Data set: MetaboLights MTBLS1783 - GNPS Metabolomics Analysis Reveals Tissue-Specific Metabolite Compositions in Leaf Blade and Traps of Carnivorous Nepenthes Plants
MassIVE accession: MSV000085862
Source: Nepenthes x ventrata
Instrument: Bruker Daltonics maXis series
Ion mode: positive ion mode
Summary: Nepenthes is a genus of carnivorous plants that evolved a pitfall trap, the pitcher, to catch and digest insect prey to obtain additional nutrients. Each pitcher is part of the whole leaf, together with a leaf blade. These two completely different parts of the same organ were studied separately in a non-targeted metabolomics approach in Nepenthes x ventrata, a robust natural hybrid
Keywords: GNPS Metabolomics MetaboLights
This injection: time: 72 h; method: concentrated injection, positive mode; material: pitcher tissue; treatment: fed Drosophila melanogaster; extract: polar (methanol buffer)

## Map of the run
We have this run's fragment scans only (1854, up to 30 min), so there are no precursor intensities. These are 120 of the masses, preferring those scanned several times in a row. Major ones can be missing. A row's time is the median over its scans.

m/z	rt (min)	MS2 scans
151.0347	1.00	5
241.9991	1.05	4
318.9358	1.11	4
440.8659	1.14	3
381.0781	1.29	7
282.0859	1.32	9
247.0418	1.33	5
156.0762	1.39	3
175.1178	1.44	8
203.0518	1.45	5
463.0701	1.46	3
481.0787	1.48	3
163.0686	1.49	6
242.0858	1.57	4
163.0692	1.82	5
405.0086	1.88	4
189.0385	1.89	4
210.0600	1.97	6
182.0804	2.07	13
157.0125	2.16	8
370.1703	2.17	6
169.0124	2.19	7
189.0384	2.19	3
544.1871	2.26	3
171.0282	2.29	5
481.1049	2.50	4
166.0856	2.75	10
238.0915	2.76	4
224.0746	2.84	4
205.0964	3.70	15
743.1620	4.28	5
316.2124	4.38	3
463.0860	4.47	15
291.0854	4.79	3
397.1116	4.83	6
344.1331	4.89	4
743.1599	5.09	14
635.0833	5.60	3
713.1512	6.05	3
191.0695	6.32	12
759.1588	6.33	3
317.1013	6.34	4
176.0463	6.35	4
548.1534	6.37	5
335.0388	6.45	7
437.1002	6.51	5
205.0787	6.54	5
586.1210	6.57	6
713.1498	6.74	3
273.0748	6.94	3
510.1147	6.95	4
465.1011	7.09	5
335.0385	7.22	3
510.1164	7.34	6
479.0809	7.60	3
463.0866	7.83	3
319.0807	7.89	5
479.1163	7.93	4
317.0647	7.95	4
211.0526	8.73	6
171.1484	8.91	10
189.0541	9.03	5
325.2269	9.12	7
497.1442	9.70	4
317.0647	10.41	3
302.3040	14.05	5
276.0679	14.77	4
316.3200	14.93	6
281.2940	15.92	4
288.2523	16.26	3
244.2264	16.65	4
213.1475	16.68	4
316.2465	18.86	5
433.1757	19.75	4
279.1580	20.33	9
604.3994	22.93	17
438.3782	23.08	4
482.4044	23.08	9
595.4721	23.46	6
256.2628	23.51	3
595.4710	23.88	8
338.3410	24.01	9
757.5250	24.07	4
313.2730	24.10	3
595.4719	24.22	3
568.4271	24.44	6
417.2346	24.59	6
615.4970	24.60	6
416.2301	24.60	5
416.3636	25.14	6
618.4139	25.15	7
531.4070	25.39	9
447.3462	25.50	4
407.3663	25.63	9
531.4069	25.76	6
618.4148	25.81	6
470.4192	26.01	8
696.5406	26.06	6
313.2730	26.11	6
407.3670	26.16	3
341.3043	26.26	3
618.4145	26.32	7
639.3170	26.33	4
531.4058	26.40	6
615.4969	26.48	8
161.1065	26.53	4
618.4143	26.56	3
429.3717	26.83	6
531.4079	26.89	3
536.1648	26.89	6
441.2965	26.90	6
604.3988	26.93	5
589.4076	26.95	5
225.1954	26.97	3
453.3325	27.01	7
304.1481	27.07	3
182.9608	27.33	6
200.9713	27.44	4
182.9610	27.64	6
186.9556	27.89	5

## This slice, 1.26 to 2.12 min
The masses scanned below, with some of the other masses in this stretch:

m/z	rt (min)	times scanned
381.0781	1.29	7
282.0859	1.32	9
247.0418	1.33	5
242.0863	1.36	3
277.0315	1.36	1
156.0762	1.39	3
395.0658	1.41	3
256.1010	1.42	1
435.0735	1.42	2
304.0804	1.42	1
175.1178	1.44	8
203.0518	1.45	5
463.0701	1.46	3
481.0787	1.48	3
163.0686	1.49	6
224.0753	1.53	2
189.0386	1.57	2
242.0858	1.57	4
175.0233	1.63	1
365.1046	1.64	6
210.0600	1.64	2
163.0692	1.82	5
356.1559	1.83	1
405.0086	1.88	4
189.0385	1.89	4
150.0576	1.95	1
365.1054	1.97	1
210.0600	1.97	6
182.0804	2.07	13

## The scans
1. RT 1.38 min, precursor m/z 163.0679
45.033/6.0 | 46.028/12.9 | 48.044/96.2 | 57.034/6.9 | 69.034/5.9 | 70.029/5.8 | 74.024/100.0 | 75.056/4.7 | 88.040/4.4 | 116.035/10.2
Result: No formula scored well. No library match.

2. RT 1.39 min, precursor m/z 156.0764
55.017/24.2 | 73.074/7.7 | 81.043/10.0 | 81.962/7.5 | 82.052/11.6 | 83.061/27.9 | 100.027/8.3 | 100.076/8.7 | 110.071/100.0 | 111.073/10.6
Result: [M+H]+ of C6H9N3O2; a weak lead is histidine, NC(Cc1c[nH]cn1)C(=O)O or something close to it. Likely class: Carboxylic acids and derivatives.
Structure candidates for C6H9N3O2 [M+H]+, most likely first: 39% histidine, NC(Cc1c[nH]cn1)C(=O)O; 6% Cc1ncc(N)n1CC(=O)O (in silico); 5% 3-Imidazolyl-alanine, NC(Cc1ncc[nH]1)C(=O)O; 50% none of these
Fragment ions: 55.017 = C3H3O+; 81.043 = C4H5N2+; 83.061 = C4H7N2+; 100.076 = C5H10NO+; 110.071 = C5H8N3+

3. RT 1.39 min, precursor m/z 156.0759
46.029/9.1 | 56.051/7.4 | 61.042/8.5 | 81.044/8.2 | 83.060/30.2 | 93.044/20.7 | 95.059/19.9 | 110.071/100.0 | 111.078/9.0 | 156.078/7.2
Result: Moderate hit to histidine, NC(Cc1cnc[nH]1)C(=O)O; C6H9N3O2 as [M+H]+. The formula is firmer than the structure.
Fragment ions: 81.044 = C4H5N2+; 83.060 = C4H7N2+; 93.044 = C5H5N2+; 95.059 = C5H7N2+; 110.071 = C5H8N3+; 156.078 = C6H10N3O2+ precursor

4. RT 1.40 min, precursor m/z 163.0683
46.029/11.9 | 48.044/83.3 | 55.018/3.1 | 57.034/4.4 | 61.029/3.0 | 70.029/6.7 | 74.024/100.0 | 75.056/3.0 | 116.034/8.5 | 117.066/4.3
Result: No formula scored well. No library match.

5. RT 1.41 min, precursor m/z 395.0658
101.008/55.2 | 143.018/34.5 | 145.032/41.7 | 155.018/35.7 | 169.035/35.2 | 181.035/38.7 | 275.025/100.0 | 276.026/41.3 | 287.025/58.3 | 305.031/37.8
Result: Candidate ion formulas, none certain: C18H14F3N2O3S+ 0.10. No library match.

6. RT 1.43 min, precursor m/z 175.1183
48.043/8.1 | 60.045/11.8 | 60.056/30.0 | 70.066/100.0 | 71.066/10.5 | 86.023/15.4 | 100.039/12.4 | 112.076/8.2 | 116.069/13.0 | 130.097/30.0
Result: Ion formula C6H15N4O2+; adduct and structure open. Likely class: Carboxylic acids and derivatives.
Fragment ions: 48.043 = CH6NO+; 60.045 = C2H6NO+; 86.023 = C3H4NO2+; 100.039 = C4H6NO2+; 130.097 = C5H12N3O+

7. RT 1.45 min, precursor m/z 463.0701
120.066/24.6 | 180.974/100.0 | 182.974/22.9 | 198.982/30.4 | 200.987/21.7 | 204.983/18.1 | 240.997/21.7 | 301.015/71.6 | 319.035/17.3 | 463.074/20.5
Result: No formula scored well. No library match.

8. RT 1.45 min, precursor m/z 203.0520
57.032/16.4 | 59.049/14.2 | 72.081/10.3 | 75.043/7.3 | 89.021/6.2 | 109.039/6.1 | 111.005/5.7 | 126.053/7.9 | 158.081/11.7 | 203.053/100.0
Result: Ion formula probably C6H12NaO6+.

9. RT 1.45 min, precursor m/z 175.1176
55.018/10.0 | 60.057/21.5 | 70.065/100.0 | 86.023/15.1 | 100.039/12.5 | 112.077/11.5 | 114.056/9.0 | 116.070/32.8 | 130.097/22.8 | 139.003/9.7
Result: Tentatively Arginine, NC(N)=NCCCC(N)C(=O)O (C6H14N4O2, [M+H]+).
Structure candidates for C6H14N4O2 [M+H]+, most likely first: 58% Arginine, NC(N)=NCCCC(N)C(=O)O; 42% none of these
Fragment ions: 55.018 = C3H3O+; 70.065 = C4H8N+; 86.023 = C3H4NO2+; 100.039 = C4H6NO2+; 116.070 = C5H10NO2+; 130.097 = C5H12N3O+

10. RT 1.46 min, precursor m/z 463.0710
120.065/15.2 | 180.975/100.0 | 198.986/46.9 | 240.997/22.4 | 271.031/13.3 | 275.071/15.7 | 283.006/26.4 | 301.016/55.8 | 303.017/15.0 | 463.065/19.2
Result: Small ions: 120.065 C4H10NO3+. No formula scored well. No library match.

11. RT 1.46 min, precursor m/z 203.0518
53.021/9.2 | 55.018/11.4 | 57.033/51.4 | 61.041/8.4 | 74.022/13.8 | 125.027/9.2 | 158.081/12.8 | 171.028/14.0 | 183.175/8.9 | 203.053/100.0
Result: Small ions: 57.033 C3H5O+. No formula scored well. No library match.

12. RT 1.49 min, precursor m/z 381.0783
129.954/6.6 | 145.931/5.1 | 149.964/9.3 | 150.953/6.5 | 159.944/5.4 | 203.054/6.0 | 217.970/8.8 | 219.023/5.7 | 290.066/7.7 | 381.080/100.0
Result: Ion formula probably C15H18NaO10+. This scan alone may not settle the call.

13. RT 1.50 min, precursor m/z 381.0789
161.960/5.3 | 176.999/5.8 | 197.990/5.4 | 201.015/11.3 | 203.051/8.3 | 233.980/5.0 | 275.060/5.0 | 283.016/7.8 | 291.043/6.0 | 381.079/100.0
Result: Ion formula probably C15H18NaO10+. This scan alone may not settle the call.

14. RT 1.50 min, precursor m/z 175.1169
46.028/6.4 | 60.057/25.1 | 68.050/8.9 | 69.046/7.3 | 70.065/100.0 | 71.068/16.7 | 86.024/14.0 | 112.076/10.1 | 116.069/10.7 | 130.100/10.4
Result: Small ions: 116.069 C5H10NO2+. No formula scored well. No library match.

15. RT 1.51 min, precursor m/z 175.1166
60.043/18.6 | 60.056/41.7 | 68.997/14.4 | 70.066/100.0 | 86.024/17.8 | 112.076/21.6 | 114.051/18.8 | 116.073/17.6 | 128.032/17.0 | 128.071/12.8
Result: No formula scored well. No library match.

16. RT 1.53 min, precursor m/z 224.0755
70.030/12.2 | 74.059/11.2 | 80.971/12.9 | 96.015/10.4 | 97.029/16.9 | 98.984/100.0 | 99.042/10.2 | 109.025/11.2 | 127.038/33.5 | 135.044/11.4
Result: Ion formula C7H14NO7+; adduct and structure open. Another ion of the same compound would help confirm this. Much of the strong signal is not assigned to this ion.

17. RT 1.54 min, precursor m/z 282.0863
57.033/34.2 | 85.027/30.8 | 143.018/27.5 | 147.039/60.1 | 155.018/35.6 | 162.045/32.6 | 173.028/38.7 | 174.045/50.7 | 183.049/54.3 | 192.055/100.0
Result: Small ions: 85.027 C4H5O2+, 57.033 C3H5O+. No formula scored well. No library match.

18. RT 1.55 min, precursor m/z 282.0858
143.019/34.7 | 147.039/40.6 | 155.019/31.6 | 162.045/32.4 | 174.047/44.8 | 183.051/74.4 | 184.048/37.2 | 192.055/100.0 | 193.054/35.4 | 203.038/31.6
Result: No formula scored well. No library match.

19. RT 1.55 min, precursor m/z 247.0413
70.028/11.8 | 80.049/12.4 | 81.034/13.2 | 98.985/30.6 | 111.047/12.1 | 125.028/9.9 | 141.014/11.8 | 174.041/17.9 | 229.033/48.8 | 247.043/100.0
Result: Ion formula C7H12NaO8+; adduct and structure open. Another ion of the same compound would help confirm this.

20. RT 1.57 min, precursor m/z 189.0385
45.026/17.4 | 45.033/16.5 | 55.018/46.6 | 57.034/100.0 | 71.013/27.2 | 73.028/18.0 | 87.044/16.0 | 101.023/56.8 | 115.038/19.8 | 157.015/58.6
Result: Ion C7H9O6+, likely [M+H]+ of C7H8O6; structure open.
Structure candidates for C7H8O6 [M+H]+, most likely first: 5% 5-(1-hydroxy-2-methoxyethyl)oxolane-2,3,4-trione, COCC(O)C1OC(=O)C(=O)C1=O; 4% COC1=C(O)C(=O)OC1C(=O)CO (in silico); 4% COC(=O)C1OC(=O)C(O)=C1OC (in silico); 87% none of these
Fragment ions: 45.033 = C2H5O+; 55.018 = C3H3O+; 57.034 = C3H5O+; 71.013 = C3H3O2+; 73.028 = C3H5O2+; 87.044 = C4H7O2+; 101.023 = C4H5O3+; 115.038 = C5H7O3+

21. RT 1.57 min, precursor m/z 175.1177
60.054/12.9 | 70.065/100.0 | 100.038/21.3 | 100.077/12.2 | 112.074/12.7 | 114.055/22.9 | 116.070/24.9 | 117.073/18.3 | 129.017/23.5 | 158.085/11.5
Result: Tentatively Arginine, NC(N)=NCCCC(N)C(=O)O (C6H14N4O2, [M+H]+). This scan alone may not settle the call.
Structure candidates for C6H14N4O2 [M+H]+, most likely first: 51% Arginine, NC(N)=NCCCC(N)C(=O)O; 49% none of these
Fragment ions: 70.065 = C4H8N+; 114.055 = C5H8NO2+; 116.070 = C5H10NO2+

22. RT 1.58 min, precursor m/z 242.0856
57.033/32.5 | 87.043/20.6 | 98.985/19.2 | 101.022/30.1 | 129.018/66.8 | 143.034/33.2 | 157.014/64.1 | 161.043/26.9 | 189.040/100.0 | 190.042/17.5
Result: Ion formula probably C7H16NO8+. This scan alone may not settle the call.

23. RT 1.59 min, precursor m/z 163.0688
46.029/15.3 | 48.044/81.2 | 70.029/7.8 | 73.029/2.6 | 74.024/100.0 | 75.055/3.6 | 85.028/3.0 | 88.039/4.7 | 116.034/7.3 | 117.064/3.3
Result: No formula scored well. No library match.

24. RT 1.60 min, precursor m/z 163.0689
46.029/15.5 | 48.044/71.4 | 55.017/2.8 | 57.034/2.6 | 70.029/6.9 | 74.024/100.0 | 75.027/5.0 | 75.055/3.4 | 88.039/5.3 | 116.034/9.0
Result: Small ions: 116.034 C4H6NO3+. No formula scored well. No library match.

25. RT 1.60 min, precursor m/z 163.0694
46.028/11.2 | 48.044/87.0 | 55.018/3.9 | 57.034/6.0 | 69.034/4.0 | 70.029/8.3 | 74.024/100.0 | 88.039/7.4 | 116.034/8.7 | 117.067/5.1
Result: Small ions: 116.034 C4H6NO3+, 88.039 C3H6NO2+, 74.024 C2H4NO2+, 70.029 C3H4NO+. No formula scored well. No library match.

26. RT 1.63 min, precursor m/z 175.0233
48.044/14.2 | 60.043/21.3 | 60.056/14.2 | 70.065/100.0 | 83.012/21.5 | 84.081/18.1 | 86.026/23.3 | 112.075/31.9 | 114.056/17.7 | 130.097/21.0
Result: Small ions: 83.012 C4H3O2+. No formula scored well. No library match.

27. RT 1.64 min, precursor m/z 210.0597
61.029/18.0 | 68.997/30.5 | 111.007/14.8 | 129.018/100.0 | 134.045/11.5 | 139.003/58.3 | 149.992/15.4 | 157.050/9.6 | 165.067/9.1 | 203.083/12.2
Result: Tentatively Citric acid, O=C(O)CC(O)(CC(=O)O)C(=O)O (C6H8O7, [M+NH4]+). This scan alone may not settle the call.
Structure candidates for C6H8O7 [M+NH4]+, most likely first: 54% Citric acid, O=C(O)CC(O)(CC(=O)O)C(=O)O; 46% none of these
Fragment ions: 61.029 = C2H5O2+; 68.997 = C3HO2+; 111.007 = C5H3O3+; 129.018 = C5H5O4+

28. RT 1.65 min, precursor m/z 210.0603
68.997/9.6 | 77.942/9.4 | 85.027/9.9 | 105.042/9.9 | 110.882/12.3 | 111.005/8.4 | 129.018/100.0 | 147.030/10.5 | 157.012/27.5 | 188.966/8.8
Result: Tentatively Citric acid, O=C(O)CC(O)(CC(=O)O)C(=O)O (C6H8O7, [M+NH4]+). This scan alone may not settle the call.
Structure candidates for C6H8O7 [M+NH4]+, most likely first: 54% Citric acid, O=C(O)CC(O)(CC(=O)O)C(=O)O; 46% none of these
Fragment ions: 68.997 = C3HO2+; 85.027 = C4H5O2+; 129.018 = C5H5O4+; 157.012 = C6H5O5+

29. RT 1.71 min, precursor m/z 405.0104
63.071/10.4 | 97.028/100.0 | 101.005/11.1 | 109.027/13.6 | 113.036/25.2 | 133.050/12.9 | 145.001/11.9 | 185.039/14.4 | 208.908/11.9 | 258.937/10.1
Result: [M+H]+ of C9H14N2O12P2; a weak lead is Uridine 5'-diphosphate, O=c1ccn(C2OC(COP(=O)(O)OP(=O)(O)O)C(O)C2O)c(=O)[nH]1 or something close to it.
Structure candidates for C9H14N2O12P2 [M+H]+, most likely first: 39% Uridine 5'-diphosphate, O=c1ccn(C2OC(COP(=O)(O)OP(=O)(O)O)C(O)C2O)c(=O)[nH]1; 4% O=c1ccn(C2OC(CO)C(OP(=O)(O)OP(=O)(O)O)C2O)c(=O)[nH]1; 57% none of these
Fragment ions: 97.028 = C5H5O2+; 109.027 = C6H5O2+; 113.036 = C2H10O3P+; 133.050 = C5H9O4+

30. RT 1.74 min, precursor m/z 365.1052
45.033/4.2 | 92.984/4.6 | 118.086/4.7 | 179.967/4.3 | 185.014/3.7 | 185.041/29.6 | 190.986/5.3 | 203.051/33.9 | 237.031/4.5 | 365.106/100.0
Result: Ion C12H22NaO11+, likely [M+Na]+ of C12H22O11; structure open.
Fragment ions: 45.033 = C2H5O+; 185.041 = C6H10NaO5+; 203.051 = C6H12NaO6+; 365.106 = C12H22NaO11+ precursor

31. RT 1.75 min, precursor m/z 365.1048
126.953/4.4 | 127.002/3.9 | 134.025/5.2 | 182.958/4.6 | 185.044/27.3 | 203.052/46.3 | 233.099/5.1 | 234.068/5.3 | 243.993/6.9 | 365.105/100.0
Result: Ion C12H22NaO11+, likely [M+Na]+ of C12H22O11; structure open.
Fragment ions: 127.002 = C5H3O4+; 185.044 = C8H9O5+; 203.052 = C6H12NaO6+; 233.099 = C8H18NaO6+; 365.105 = C12H22NaO11+ precursor

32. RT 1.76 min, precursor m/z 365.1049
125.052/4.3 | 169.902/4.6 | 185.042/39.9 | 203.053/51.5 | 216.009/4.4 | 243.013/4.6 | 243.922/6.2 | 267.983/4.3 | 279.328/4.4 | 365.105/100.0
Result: Ion C12H22NaO11+, likely [M+Na]+ of C12H22O11; structure open.
Fragment ions: 185.042 = C6H10NaO5+; 203.053 = C8H11O6+; 365.105 = C12H22NaO11+ precursor

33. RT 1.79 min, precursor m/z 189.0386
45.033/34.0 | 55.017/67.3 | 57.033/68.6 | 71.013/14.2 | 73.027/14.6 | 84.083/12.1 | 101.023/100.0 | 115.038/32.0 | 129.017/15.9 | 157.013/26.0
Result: Mass differences fit CH4O to 157.013, C2H4O2 to 129.017, C2H2O3 to 115.038. Small ions: 115.038 C5H7O3+, 101.023 C4H5O3+, 71.013 C3H3O2+, 57.033 C3H5O+, 55.017 C3H3O+, 45.033 C2H5O+. No formula scored well. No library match.

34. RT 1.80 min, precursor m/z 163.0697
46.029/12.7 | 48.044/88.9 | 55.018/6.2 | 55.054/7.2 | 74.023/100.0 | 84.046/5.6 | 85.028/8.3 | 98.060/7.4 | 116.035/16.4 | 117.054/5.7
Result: Ion formula probably C5H11N2O4+. This scan alone may not settle the call.
Structure candidates for C5H10N2O4 [M+H]+, most likely first: 5% CN(O)C(=O)CC(N)C(=O)O (in silico); 5% 2-amino-4-(methoxyamino)-4-oxobutanoic acid, CONC(=O)CC(N)C(=O)O; 90% none of these
Fragment ions: 46.029 = CH4NO+; 48.044 = CH6NO+; 55.018 = C3H3O+; 55.054 = C4H7+; 74.023 = C2H4NO2+; 85.028 = C4H5O2+

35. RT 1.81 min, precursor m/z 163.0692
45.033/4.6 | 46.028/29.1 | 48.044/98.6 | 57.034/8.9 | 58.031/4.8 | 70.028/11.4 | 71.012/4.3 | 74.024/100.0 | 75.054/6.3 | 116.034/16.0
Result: Small ions: 116.034 C4H6NO3+, 75.054 C2H7N2O+, 70.028 C3H4NO+. No formula scored well. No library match.

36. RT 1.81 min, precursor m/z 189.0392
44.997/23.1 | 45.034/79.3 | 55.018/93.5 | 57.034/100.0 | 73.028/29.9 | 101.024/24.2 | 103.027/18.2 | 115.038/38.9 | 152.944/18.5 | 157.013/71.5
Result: Mass differences fit CH4O to 157.013, C2H2O3 to 115.038. Small ions: 115.038 C5H7O3+, 73.028 C3H5O2+, 57.034 C3H5O+, 55.018 C3H3O+, 45.034 C2H5O+. No formula scored well. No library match.

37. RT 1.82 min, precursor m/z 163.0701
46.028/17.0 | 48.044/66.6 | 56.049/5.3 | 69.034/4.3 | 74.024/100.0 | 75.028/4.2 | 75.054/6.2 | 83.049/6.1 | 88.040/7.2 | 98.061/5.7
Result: Ion formula probably C5H11N2O4+. This scan alone may not settle the call.
Structure candidates for C5H10N2O4 [M+H]+, most likely first: 6% CN(O)C(=O)CC(N)C(=O)O (in silico); 5% 2-amino-4-(methoxyamino)-4-oxobutanoic acid, CONC(=O)CC(N)C(=O)O; 89% none of these
Fragment ions: 46.028 = CH4NO+; 48.044 = CH6NO+; 56.049 = C3H6N+; 74.024 = C2H4NO2+

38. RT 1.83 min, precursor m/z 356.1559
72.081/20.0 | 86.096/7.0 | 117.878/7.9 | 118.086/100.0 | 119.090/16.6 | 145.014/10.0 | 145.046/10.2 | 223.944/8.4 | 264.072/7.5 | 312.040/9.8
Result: Small ions: 118.086 C5H12NO2+, 86.096 C5H12N+, 72.081 C4H10N+. No formula scored well. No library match.

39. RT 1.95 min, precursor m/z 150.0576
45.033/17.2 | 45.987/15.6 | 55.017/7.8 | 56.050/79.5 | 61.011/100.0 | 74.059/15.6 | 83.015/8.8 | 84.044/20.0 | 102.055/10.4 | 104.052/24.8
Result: Ion C5H12NO2S+, likely [M+H]+ of C5H11NO2S; structure open.
Structure candidates for C5H11NO2S [M+H]+, most likely first: 39% Methionine, CSCCC(N)C(=O)O; 61% none of these
Fragment ions: 45.033 = C2H5O+; 55.017 = C3H3O+; 56.050 = C3H6N+; 61.011 = C2H5S+; 74.059 = C3H8NO+; 84.044 = C4H6NO+; 102.055 = C4H8NO2+; 104.052 = C4H10NS+

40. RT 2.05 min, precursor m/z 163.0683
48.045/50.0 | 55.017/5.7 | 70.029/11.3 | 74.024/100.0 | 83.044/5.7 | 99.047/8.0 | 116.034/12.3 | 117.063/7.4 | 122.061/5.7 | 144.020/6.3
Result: No formula scored well. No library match.

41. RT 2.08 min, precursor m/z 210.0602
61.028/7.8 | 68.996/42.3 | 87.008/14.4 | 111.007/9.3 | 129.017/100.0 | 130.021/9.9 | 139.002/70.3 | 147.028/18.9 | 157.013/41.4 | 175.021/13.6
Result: Likely Citric acid, O=C(O)CC(O)(CC(=O)O)C(=O)O (C6H8O7, [M+NH4]+).
Structure candidates for C6H8O7 [M+NH4]+, most likely first: 81% Citric acid, O=C(O)CC(O)(CC(=O)O)C(=O)O; 19% none of these
Fragment ions: 61.028 = C2H5O2+; 68.996 = C3HO2+; 87.008 = C3H3O3+; 111.007 = C5H3O3+; 129.017 = C5H5O4+; 147.028 = C5H7O5+; 157.013 = C6H5O5+

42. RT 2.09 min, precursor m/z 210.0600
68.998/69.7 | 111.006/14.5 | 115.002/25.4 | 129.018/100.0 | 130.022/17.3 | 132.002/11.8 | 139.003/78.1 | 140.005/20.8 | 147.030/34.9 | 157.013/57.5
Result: Likely Citric acid, O=C(O)CC(O)(CC(=O)O)C(=O)O (C6H8O7, [M+NH4]+). Likely class: Carboxylic acids and derivatives. This scan alone may not settle the call.
Structure candidates for C6H8O7 [M+NH4]+, most likely first: 86% Citric acid, O=C(O)CC(O)(CC(=O)O)C(=O)O; 14% none of these
Fragment ions: 115.002 = C4H3O4+; 129.018 = C5H5O4+; 157.013 = C6H5O5+

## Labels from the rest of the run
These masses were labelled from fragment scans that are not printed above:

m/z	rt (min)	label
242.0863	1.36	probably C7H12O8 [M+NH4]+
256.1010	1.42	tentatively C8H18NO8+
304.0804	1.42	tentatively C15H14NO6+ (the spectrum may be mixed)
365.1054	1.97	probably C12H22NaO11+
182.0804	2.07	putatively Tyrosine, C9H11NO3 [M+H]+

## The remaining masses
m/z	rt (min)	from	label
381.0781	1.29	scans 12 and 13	tentatively C15H18NaO10+
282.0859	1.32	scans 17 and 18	unknown
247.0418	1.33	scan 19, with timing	probably [M+Na]+ of the molecule that gives 242.0863 (C7H12O8)
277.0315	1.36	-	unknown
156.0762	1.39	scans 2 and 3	tentatively histidine or an isomer, C6H9N3O2 [M+H]+
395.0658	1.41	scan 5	unknown
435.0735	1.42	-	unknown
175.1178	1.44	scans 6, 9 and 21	tentatively Arginine, C6H14N4O2 [M+H]+
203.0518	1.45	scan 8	tentatively C6H12NaO6+
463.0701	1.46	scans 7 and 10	unknown
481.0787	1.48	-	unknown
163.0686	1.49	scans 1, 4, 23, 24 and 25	unknown
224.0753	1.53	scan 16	probably C7H14NO7+ (the spectrum may be mixed)
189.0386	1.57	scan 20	probably C7H8O6 [M+H]+
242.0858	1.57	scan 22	tentatively C7H16NO8+
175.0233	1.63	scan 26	unknown
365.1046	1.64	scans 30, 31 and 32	probably C12H22O11 [M+Na]+
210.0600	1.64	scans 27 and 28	tentatively Citric acid, C6H8O7 [M+NH4]+
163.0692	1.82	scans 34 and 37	tentatively C5H11N2O4+
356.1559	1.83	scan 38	unknown
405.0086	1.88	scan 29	tentatively Uridine 5'-diphosphate or an isomer, C9H14N2O12P2 [M+H]+
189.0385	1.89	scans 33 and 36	unknown
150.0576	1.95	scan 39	probably C5H11NO2S [M+H]+
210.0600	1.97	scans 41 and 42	likely Citric acid, C6H8O7 [M+NH4]+

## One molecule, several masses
- At 1.36 min, 2 masses probably come from one molecule, C7H12O8: 242.0863 [M+NH4]+ and 247.0418 [M+Na]+.